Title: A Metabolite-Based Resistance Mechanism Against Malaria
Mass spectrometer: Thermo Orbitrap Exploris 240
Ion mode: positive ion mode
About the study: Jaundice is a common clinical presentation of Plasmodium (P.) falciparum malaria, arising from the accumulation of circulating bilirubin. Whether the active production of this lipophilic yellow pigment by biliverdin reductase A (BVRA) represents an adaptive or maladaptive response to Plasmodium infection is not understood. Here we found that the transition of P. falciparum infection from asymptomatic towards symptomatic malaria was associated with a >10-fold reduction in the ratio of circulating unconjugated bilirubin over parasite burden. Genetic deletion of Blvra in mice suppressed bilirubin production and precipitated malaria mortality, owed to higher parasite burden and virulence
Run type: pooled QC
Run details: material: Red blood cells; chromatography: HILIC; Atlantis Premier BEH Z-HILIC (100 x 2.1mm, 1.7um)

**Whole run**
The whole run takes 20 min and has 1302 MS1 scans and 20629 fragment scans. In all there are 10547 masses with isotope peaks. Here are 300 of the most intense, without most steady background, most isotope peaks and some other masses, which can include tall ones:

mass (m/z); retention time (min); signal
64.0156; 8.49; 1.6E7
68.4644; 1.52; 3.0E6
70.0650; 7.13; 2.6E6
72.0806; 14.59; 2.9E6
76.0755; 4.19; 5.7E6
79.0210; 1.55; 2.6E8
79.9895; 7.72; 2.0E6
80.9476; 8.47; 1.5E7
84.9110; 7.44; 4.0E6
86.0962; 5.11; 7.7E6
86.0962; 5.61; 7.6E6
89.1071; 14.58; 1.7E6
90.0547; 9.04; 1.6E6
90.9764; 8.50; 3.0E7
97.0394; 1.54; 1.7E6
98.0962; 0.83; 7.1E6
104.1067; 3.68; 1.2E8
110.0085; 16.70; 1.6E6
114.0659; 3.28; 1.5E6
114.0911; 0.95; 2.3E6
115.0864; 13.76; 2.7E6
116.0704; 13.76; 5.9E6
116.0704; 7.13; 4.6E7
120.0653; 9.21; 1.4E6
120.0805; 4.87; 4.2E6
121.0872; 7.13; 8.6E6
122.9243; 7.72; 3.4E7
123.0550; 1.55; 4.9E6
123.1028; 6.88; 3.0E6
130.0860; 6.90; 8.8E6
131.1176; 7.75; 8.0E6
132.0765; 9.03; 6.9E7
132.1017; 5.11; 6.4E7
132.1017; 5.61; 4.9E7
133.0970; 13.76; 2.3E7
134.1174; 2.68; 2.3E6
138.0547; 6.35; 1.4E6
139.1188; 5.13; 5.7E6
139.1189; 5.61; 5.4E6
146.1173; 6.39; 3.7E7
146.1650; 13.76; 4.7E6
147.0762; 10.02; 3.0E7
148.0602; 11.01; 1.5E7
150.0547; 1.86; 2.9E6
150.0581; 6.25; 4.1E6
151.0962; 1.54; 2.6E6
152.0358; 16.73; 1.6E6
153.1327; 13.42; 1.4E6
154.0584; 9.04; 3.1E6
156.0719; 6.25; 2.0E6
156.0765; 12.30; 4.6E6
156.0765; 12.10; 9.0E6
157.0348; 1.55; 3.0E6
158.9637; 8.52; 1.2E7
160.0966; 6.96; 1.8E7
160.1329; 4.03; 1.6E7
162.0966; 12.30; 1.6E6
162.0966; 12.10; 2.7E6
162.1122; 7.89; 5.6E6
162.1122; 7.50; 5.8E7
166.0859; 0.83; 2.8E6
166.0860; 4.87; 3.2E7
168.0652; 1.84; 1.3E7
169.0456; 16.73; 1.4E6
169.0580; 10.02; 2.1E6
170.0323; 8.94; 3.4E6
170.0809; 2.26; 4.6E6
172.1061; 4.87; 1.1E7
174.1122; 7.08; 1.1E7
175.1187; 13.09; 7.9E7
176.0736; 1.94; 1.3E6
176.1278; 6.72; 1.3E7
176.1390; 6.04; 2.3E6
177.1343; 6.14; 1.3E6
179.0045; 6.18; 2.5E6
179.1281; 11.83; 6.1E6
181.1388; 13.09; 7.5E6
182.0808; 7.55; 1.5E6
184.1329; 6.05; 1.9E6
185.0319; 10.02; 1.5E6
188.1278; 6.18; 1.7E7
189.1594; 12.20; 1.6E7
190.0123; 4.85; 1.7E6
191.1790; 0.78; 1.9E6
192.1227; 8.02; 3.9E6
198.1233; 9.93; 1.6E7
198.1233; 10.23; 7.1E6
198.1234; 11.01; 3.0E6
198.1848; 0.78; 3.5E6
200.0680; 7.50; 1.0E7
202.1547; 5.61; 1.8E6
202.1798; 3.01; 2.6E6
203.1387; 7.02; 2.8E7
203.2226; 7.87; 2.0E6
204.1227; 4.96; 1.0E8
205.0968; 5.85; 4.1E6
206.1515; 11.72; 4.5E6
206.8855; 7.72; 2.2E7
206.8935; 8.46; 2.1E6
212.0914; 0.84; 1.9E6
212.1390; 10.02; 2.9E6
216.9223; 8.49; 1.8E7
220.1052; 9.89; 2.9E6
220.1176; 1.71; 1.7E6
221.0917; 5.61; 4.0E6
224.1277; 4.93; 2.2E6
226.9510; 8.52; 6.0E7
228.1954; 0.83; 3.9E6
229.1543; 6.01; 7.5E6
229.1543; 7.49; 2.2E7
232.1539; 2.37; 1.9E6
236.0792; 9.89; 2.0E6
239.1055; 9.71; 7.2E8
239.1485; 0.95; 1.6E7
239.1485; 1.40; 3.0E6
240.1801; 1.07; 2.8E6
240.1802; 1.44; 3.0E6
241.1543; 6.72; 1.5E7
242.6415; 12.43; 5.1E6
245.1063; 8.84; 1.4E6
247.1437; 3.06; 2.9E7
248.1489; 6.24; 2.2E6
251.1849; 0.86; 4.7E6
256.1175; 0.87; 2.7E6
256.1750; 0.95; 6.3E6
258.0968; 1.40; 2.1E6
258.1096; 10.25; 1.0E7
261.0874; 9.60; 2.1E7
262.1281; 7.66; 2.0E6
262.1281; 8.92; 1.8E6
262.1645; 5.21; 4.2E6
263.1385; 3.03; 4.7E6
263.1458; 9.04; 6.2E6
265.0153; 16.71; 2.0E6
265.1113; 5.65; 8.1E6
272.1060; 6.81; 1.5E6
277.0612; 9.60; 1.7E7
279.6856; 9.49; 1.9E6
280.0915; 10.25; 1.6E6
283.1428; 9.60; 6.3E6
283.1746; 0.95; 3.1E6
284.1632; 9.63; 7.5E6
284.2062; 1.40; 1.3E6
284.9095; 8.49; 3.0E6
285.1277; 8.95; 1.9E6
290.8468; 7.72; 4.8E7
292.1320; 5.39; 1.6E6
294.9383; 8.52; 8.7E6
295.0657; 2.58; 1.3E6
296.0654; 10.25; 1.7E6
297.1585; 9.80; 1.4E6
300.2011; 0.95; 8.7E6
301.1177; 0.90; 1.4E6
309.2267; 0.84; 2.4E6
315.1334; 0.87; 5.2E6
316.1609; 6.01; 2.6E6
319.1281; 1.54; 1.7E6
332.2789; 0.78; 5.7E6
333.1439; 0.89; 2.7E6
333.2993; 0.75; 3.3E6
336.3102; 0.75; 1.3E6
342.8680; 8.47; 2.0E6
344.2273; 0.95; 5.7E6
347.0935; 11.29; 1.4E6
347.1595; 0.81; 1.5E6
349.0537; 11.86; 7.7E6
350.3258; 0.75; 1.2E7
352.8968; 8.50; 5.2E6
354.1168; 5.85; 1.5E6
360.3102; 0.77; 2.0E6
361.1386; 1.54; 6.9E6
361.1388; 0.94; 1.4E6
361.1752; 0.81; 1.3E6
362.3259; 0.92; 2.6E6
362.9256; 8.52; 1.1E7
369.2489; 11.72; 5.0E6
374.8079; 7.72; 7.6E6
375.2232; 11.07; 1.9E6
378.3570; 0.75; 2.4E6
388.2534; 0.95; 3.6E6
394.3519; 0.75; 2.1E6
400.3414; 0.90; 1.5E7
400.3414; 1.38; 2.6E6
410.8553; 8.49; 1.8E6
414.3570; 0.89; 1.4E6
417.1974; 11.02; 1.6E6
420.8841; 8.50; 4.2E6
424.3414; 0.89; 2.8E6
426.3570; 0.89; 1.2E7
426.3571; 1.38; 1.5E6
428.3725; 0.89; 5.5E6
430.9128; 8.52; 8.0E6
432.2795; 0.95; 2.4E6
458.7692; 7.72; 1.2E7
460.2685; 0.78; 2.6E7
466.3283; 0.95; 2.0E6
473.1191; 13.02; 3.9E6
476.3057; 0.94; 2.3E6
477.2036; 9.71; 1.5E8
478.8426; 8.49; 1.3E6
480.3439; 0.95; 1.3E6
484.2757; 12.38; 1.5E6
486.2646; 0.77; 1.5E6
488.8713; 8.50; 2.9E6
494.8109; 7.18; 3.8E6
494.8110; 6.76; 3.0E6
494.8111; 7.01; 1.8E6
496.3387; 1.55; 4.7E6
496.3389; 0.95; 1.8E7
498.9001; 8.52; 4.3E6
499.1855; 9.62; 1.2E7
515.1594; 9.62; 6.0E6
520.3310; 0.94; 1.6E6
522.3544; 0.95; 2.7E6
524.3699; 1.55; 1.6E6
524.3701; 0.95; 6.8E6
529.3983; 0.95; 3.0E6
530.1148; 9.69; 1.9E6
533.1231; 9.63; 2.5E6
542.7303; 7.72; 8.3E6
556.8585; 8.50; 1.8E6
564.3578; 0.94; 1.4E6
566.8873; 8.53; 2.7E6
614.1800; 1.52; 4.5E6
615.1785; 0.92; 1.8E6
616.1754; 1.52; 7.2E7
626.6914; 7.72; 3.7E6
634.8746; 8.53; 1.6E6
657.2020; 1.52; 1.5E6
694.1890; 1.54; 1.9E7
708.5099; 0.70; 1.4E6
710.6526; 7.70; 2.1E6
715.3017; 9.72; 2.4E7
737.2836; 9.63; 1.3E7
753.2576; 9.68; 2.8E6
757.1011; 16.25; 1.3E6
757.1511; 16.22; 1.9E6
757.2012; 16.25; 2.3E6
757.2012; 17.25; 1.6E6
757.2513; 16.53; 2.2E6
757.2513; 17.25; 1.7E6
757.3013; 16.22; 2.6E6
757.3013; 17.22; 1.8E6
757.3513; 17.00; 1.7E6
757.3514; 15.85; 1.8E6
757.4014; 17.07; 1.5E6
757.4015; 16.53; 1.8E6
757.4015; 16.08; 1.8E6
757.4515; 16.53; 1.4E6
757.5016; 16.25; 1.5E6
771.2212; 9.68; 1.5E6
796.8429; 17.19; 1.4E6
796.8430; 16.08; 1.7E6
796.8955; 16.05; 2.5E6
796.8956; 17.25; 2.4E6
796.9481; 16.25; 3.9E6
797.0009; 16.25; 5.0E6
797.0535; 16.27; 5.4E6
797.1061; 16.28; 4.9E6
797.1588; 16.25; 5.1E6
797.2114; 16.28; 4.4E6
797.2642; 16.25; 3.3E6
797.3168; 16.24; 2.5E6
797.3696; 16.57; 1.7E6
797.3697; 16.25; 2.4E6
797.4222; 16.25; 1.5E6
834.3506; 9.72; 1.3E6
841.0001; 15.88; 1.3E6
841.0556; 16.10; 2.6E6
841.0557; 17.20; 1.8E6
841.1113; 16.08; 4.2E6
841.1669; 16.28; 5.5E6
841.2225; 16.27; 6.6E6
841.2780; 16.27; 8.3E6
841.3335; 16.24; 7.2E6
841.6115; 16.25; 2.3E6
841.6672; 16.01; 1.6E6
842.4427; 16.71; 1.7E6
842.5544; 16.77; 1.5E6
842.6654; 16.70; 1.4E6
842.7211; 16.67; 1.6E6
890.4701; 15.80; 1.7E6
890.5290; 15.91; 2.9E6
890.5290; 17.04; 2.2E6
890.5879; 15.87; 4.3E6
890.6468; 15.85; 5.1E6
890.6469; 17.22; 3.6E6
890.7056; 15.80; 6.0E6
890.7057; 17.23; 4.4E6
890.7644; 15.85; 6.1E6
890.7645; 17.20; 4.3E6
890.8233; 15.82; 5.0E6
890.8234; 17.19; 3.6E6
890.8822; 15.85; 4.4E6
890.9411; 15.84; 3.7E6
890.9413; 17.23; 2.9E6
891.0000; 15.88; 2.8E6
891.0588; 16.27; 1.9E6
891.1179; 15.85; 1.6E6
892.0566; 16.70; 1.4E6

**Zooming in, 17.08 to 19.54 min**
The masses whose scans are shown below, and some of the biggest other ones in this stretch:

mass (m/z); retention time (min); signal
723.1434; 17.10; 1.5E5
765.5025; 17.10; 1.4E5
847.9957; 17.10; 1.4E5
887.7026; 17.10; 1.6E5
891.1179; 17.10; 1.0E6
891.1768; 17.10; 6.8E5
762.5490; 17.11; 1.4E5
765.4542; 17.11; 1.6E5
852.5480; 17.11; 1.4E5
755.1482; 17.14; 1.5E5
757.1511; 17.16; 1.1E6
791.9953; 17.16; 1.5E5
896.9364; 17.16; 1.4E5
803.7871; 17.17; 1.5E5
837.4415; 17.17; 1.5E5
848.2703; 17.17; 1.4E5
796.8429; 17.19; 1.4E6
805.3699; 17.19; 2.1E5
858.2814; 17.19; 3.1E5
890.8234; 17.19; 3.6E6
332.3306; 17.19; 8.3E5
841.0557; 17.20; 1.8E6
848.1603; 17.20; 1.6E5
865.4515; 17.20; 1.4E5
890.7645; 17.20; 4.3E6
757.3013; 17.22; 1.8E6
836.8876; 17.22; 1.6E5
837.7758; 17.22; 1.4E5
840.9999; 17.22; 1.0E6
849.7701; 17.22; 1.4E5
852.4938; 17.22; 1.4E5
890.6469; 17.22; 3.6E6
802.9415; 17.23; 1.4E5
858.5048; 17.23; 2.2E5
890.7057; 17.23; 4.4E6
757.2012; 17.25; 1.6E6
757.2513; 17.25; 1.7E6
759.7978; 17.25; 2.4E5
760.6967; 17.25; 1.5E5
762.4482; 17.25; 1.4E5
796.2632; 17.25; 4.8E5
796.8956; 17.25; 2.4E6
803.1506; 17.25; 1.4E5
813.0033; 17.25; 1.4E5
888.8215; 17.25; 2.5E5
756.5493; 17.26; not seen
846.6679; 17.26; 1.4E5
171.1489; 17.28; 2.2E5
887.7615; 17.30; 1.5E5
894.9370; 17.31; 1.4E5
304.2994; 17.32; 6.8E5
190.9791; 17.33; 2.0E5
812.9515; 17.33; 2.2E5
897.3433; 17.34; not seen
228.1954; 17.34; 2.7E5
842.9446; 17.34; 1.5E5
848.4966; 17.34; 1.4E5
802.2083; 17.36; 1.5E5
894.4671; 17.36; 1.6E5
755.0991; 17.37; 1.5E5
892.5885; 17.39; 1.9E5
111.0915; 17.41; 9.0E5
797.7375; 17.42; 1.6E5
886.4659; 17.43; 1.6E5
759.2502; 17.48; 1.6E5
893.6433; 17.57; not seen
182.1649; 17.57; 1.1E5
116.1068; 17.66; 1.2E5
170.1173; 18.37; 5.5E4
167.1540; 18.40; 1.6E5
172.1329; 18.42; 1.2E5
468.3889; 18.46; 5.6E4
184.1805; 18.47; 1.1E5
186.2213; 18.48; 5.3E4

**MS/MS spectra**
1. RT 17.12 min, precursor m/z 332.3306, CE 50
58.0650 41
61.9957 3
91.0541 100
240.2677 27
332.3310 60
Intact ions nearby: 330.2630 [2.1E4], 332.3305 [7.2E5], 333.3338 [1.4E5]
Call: Benzyl-dimethyl-tetradecylammonium, CCCCCCCCCCCCCC[N+](C)(C)Cc1ccccc1 or a close isomer (C23H42N, [M]+). (p = 0.96). Class: Benzene and substituted derivatives.
Assigned peaks: 58.0650: C3H8N+ | 91.0541: C7H7+ | 240.2677: C16H34N+ | 332.3310: C23H42N+ (precursor)

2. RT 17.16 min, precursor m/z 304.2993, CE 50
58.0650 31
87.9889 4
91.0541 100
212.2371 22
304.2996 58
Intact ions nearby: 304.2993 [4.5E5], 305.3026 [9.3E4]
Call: Benzododecinium, CCCCCCCCCCCC[N+](C)(C)Cc1ccccc1 or a close isomer (C21H38N, [M]+). (p = 0.97). Class: Benzene and substituted derivatives.
Assigned peaks: 58.0650: C3H8N+ | 91.0541: C7H7+ | 212.2371: C14H30N+ | 304.2996: C21H38N+ (precursor)

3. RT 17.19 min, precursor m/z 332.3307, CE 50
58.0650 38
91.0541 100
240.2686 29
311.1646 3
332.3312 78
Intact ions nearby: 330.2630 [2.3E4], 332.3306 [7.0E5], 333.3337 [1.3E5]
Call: Benzyl-dimethyl-tetradecylammonium, CCCCCCCCCCCCCC[N+](C)(C)Cc1ccccc1 or a close isomer (C23H42N, [M]+). (p = 0.97). Class: Benzene and substituted derivatives.
Assigned peaks: 58.0650: C3H8N+ | 91.0541: C7H7+ | 240.2686: C16H34N+ | 332.3312: C23H42N+ (precursor)

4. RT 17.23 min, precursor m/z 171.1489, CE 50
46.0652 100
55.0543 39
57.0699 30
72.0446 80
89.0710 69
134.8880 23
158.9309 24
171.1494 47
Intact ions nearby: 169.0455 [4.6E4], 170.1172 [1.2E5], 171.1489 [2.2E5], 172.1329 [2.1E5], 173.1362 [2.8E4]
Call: Likely formula C9H18N2O ([M+H]+, ion C9H19N2O+). (p = 0.97). Class: Organic carbonic acids and derivatives.
Assigned peaks: 46.0652: C2H8N+ | 55.0543: C4H7+ | 57.0699: C4H9+ | 72.0446: C3H6NO+ | 89.0710: C3H9N2O+ | 171.1494: C9H19N2O+ (precursor)
Possible structures for C9H18N2O [M+H]+ (probability): 0.30 3-Cyclohexyl-1,1-dimethylurea, CN(C)C(=O)NC1CCCCC1 | 0.70 something else

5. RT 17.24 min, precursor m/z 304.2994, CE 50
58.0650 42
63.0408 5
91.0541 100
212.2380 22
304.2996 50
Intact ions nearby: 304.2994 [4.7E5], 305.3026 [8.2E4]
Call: Benzododecinium, CCCCCCCCCCCC[N+](C)(C)Cc1ccccc1 or a close isomer (C21H38N, [M]+). (p = 0.97). Class: Benzene and substituted derivatives.
Assigned peaks: 58.0650: C3H8N+ | 91.0541: C7H7+ | 212.2380: C14H30N+ | 304.2996: C21H38N+ (precursor)

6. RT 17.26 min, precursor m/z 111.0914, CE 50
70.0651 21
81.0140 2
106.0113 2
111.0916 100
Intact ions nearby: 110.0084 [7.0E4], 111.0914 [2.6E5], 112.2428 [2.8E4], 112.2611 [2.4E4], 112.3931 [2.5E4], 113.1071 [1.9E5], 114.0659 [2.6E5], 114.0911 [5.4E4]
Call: Composition C6H11N2+; not identified further. (p = 0.99).
Assigned peaks: 70.0651: C4H8N+ | 111.0916: C6H11N2+ (precursor)

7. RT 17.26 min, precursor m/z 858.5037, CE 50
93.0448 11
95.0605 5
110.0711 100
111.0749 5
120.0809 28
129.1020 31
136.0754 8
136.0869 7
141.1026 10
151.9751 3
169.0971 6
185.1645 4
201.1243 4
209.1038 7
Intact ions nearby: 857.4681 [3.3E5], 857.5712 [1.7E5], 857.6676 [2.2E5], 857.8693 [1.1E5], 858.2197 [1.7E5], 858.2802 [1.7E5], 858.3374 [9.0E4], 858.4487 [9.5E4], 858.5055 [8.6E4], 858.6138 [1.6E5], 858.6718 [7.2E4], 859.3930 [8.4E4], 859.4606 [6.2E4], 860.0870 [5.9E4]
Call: Low-mass fragments fit 169.0971 C8H13N2O2+, 136.0869 C7H10N3+, 136.0754 C8H10NO+, 129.1020 C6H13N2O+, 120.0809 C8H10N+, 110.0711 C5H8N3+, 95.0605 C5H7N2+, 93.0448 C5H5N2+. The spectrum may be mixed.

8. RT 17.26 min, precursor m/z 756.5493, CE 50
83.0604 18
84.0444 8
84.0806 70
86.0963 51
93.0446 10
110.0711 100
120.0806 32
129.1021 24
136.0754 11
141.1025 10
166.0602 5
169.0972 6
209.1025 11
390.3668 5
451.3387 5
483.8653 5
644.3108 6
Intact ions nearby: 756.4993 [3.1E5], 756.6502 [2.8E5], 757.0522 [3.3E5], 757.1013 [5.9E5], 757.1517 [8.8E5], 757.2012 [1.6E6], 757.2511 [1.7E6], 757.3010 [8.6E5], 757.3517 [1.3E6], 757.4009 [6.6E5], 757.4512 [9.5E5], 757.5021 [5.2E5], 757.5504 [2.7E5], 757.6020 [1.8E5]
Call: Low-mass fragments fit 169.0972 C8H13N2O2+, 141.1025 C7H13N2O+, 136.0754 C8H10NO+, 129.1021 C6H13N2O+, 120.0806 C8H10N+, 110.0711 C5H8N3+, 93.0446 C5H5N2+, 86.0963 C5H12N+, 84.0806 C5H10N+, 84.0444 C4H6NO+, 83.0604 C4H7N2+.

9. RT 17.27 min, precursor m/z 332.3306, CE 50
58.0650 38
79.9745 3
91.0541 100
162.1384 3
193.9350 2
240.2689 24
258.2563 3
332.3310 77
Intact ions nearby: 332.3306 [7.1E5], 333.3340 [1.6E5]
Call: Composition C23H42N+; not identified further. (p = 1.00). Class: Benzene and substituted derivatives.
Assigned peaks: 58.0650: C3H8N+ | 91.0541: C7H7+ | 240.2689: C16H34N+ | 332.3310: C23H42N+ (precursor)

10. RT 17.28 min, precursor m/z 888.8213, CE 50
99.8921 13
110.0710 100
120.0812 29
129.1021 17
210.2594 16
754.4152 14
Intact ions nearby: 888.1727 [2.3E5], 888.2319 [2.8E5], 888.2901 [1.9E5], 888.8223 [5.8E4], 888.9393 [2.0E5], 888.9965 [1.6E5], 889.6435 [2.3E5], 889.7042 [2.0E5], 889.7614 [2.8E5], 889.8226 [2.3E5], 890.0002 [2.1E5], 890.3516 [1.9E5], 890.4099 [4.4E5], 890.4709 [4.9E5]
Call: Low-mass fragments fit 129.1021 C6H13N2O+, 110.0710 C5H8N3+. The spectrum may be mixed.

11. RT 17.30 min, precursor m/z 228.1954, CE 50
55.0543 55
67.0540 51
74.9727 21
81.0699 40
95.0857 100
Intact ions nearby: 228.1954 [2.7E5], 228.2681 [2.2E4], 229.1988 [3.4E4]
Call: Composition C13H26NO2+; not identified further. (p = 1.00).
Assigned peaks: 55.0543: C4H7+ | 67.0540: C5H7+ | 81.0699: C6H9+ | 95.0857: C7H11+

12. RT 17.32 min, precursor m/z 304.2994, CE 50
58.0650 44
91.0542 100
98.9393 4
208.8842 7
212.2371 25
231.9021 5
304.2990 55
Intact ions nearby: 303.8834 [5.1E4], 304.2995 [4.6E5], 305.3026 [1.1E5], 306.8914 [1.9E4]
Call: Benzododecinium, CCCCCCCCCCCC[N+](C)(C)Cc1ccccc1 or a close isomer (C21H38N, [M]+). (p = 0.97). Class: Benzene and substituted derivatives.
Assigned peaks: 58.0650: C3H8N+ | 91.0542: C7H7+ | 212.2371: C14H30N+ | 304.2990: C21H38N+ (precursor)

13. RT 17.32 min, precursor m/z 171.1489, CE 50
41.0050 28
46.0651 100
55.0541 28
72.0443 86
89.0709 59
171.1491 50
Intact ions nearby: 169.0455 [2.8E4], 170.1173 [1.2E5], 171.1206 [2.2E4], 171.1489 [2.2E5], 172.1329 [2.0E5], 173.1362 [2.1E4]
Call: 3-Cyclohexyl-1,1-dimethylurea, CN(C)C(=O)NC1CCCCC1; C9H18N2O, [M+H]+. No standard was run. (p = 0.91). Class: Organic carbonic acids and derivatives.
Assigned peaks: 46.0651: C2H8N+ | 55.0541: C4H7+ | 72.0443: C3H6NO+ | 89.0709: C3H9N2O+ | 171.1491: C9H19N2O+ (precursor)
Possible structures for C9H18N2O [M+H]+ (probability): 0.91 3-Cyclohexyl-1,1-dimethylurea, CN(C)C(=O)NC1CCCCC1 | 0.09 something else

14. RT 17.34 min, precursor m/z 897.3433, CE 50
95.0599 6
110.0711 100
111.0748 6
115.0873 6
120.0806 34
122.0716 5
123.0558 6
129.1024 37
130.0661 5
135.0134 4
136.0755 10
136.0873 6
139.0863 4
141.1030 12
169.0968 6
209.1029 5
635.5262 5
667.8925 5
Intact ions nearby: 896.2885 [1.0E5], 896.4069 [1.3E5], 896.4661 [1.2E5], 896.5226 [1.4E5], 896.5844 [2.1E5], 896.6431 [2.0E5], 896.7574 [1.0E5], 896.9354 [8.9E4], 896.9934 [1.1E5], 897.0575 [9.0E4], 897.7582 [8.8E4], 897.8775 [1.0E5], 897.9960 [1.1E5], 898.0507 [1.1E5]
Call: Low-mass fragments fit 169.0968 C8H13N2O2+, 136.0755 C8H10NO+, 129.1024 C6H13N2O+, 122.0716 C6H8N3+, 120.0806 C8H10N+, 110.0711 C5H8N3+, 95.0599 C5H7N2+.

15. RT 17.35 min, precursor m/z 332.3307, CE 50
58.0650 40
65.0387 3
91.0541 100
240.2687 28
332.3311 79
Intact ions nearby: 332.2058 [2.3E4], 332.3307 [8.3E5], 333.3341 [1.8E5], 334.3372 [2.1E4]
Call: Benzyl-dimethyl-tetradecylammonium, CCCCCCCCCCCCCC[N+](C)(C)Cc1ccccc1 or a close isomer (C23H42N, [M]+). (p = 0.97). Class: Benzene and substituted derivatives.
Assigned peaks: 58.0650: C3H8N+ | 91.0541: C7H7+ | 240.2687: C16H34N+ | 332.3311: C23H42N+ (precursor)

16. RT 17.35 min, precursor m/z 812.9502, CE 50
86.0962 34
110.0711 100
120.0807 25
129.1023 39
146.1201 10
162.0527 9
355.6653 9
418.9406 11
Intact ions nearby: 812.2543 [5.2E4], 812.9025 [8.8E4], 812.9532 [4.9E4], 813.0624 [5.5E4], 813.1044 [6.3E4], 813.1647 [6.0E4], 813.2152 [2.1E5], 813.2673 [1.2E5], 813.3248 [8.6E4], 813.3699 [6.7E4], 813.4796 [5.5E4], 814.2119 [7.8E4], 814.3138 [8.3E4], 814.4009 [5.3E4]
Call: Low-mass fragments fit 129.1023 C6H13N2O+, 120.0807 C8H10N+, 110.0711 C5H8N3+, 86.0962 C5H12N+. The spectrum may be mixed.

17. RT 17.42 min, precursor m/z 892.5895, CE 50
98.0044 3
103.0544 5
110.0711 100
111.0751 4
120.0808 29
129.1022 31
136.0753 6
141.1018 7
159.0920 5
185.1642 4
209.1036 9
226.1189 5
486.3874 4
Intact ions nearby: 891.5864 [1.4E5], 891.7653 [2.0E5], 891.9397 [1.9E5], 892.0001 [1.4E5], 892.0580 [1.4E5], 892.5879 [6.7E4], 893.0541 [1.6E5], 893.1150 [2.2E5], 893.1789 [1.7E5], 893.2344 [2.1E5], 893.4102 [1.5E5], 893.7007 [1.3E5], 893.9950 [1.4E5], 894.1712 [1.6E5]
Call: Low-mass fragments fit 141.1018 C7H13N2O+, 136.0753 C8H10NO+, 129.1022 C6H13N2O+, 120.0808 C8H10N+, 110.0711 C5H8N3+. The spectrum may be mixed.

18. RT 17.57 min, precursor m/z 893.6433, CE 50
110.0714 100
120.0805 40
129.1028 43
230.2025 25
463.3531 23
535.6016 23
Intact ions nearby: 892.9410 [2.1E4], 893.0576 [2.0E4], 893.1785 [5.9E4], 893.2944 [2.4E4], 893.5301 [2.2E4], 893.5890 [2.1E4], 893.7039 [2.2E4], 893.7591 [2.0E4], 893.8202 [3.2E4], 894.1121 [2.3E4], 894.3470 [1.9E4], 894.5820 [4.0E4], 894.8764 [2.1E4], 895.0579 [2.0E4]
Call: Low-mass fragments fit 120.0805 C8H10N+, 110.0714 C5H8N3+.

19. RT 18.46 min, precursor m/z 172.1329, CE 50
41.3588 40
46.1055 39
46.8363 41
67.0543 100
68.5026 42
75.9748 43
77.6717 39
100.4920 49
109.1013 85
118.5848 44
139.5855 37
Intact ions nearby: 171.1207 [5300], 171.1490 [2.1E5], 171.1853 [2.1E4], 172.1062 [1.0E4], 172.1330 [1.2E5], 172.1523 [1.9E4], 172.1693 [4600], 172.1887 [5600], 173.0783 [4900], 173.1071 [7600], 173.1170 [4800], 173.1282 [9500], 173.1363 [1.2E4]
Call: Composition C9H18NO2+; not identified further. Much of the strong signal is not assigned to this ion.

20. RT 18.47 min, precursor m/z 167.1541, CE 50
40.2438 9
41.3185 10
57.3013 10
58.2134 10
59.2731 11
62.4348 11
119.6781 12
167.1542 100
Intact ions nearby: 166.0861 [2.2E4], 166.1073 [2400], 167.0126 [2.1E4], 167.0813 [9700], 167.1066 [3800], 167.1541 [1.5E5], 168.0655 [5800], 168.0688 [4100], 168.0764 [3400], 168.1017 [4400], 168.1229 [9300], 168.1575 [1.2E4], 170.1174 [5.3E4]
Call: Ion formula probably C10H19N2+. This scan alone may not settle the call.

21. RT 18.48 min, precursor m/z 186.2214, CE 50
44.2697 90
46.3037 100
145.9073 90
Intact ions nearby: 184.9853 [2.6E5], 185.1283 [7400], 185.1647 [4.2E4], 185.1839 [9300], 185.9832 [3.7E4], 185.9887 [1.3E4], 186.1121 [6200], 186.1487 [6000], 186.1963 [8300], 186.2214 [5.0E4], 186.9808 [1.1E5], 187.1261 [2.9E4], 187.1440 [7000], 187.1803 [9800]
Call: Ion formula probably C12H28N+. This scan alone may not settle the call. Much of the strong signal is not assigned to this ion. The spectrum may be mixed.

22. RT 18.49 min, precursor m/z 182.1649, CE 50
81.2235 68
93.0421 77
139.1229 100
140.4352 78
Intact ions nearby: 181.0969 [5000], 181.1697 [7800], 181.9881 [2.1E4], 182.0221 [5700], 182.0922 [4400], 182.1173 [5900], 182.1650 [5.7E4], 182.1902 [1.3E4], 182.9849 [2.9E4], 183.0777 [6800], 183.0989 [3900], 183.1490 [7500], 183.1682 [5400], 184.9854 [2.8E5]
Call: Composition C10H20N3+; not identified further. This scan alone may not settle the call. Much of the strong signal is not assigned to this ion.

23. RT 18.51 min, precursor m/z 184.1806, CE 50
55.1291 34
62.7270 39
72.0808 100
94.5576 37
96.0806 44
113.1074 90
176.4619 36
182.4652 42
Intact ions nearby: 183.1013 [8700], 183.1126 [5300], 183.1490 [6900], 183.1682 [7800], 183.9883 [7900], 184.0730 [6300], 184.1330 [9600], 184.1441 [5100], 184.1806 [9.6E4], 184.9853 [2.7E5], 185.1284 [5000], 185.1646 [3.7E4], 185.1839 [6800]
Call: Composition C10H22N3+; not identified further. (p = 1.00).
Assigned peaks: 72.0808: C4H10N+ | 96.0806: C6H10N+ | 113.1074: C6H13N2+

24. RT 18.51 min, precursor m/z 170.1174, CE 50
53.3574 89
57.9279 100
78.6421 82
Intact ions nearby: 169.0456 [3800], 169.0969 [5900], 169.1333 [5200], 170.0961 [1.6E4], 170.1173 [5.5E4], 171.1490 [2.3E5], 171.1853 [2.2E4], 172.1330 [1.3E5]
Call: Composition C9H16NO2+; not identified further. This scan alone may not settle the call. Much of the strong signal is not assigned to this ion.

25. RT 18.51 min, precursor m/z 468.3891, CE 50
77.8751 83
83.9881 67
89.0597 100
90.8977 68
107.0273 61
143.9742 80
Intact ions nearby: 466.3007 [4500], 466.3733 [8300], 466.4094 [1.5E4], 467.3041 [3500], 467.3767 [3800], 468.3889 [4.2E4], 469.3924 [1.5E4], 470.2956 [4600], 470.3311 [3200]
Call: Ion formula probably C24H54NO7+. This scan alone may not settle the call. Much of the strong signal is not assigned to this ion.

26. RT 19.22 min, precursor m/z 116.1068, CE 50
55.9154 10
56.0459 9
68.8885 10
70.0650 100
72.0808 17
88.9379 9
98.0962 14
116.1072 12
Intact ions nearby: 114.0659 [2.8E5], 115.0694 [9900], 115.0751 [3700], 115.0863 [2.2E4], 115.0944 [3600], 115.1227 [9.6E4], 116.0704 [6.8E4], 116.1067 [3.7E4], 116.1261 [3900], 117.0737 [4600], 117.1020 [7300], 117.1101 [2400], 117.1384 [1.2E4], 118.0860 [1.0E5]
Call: Composition C6H14NO+; not identified further. (p = 1.00).
Assigned peaks: 70.0650: C4H8N+ | 72.0808: C4H10N+ | 98.0962: C6H12N+ | 116.1072: C6H14NO+ (precursor)

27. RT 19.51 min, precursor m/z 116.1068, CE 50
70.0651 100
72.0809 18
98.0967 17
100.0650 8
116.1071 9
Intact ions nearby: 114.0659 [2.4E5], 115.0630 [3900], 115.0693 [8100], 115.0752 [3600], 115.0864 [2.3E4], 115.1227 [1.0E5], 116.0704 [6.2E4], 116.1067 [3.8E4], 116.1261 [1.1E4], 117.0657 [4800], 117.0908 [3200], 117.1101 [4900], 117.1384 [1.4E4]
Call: Composition C6H14NO+; not identified further. (p = 1.00).
Assigned peaks: 70.0651: C4H8N+ | 72.0809: C4H10N+ | 98.0967: C6H12N+ | 116.1071: C6H14NO+ (precursor)

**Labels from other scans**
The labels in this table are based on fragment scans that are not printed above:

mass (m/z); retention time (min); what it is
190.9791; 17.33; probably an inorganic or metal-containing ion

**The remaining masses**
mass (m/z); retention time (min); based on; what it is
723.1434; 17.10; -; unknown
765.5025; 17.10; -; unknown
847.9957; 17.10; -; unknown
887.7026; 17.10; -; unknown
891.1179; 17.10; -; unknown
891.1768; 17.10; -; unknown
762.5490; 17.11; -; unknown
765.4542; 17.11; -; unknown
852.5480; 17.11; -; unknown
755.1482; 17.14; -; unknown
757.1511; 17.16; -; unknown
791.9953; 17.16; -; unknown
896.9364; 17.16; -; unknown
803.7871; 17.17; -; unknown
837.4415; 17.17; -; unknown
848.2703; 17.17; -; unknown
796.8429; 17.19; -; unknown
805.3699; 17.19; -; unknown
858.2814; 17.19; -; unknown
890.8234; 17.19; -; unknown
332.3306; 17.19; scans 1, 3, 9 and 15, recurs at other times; Benzyl-dimethyl-tetradecylammonium or an isomer, C23H42N [M]+, usually a lab contaminant (perhaps background, or a peak's tail)
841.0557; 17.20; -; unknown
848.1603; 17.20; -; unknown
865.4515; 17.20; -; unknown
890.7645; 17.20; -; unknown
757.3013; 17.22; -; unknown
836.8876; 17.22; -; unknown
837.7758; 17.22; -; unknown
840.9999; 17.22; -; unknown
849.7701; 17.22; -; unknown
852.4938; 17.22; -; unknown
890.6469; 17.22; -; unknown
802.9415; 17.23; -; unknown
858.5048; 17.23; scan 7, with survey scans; probably an isotope peak of 858.1714
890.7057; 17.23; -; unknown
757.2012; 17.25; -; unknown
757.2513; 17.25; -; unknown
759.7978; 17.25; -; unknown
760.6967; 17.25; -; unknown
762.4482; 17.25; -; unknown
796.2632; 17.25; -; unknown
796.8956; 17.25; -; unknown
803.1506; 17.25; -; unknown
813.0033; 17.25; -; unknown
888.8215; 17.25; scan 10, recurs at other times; unknown (perhaps background, or a peak's tail)
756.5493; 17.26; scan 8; unknown
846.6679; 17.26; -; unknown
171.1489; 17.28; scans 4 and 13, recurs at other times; 3-Cyclohexyl-1,1-dimethylurea, C9H18N2O [M+H]+ (perhaps background, or a peak's tail)
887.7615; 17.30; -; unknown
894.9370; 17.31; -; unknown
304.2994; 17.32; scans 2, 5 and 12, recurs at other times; Benzododecinium or an isomer, C21H38N [M]+, usually a lab contaminant (perhaps background, or a peak's tail)
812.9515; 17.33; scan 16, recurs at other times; unknown (perhaps background, or a peak's tail)
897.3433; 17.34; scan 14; unknown
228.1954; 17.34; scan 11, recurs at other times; C13H26NO2+ (perhaps background, or a peak's tail)
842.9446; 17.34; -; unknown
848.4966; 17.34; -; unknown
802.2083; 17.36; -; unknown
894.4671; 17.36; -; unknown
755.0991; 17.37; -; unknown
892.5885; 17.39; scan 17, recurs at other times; unknown (perhaps background, or a peak's tail)
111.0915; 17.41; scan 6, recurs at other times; C6H11N2+ (perhaps background, or a peak's tail)
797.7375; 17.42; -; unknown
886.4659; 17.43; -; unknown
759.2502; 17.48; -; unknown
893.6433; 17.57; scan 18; unknown
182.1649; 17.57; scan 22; probably C10H20N3+ (the spectrum may be mixed)
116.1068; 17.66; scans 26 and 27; C6H14NO+
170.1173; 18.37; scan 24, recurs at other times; probably C9H16NO2+ (the spectrum may be mixed) (perhaps background, or a peak's tail)
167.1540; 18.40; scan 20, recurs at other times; tentatively C10H19N2+ (perhaps background, or a peak's tail)
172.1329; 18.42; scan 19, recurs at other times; probably C9H18NO2+ (the spectrum may be mixed) (perhaps background, or a peak's tail)
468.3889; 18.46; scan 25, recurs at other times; tentatively C24H54NO7+ (the spectrum may be mixed) (perhaps background, or a peak's tail)
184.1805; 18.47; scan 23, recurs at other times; C10H22N3+ (perhaps background, or a peak's tail)
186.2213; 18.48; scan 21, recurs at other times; tentatively C12H28N+ (the spectrum may be mixed) (perhaps background, or a peak's tail)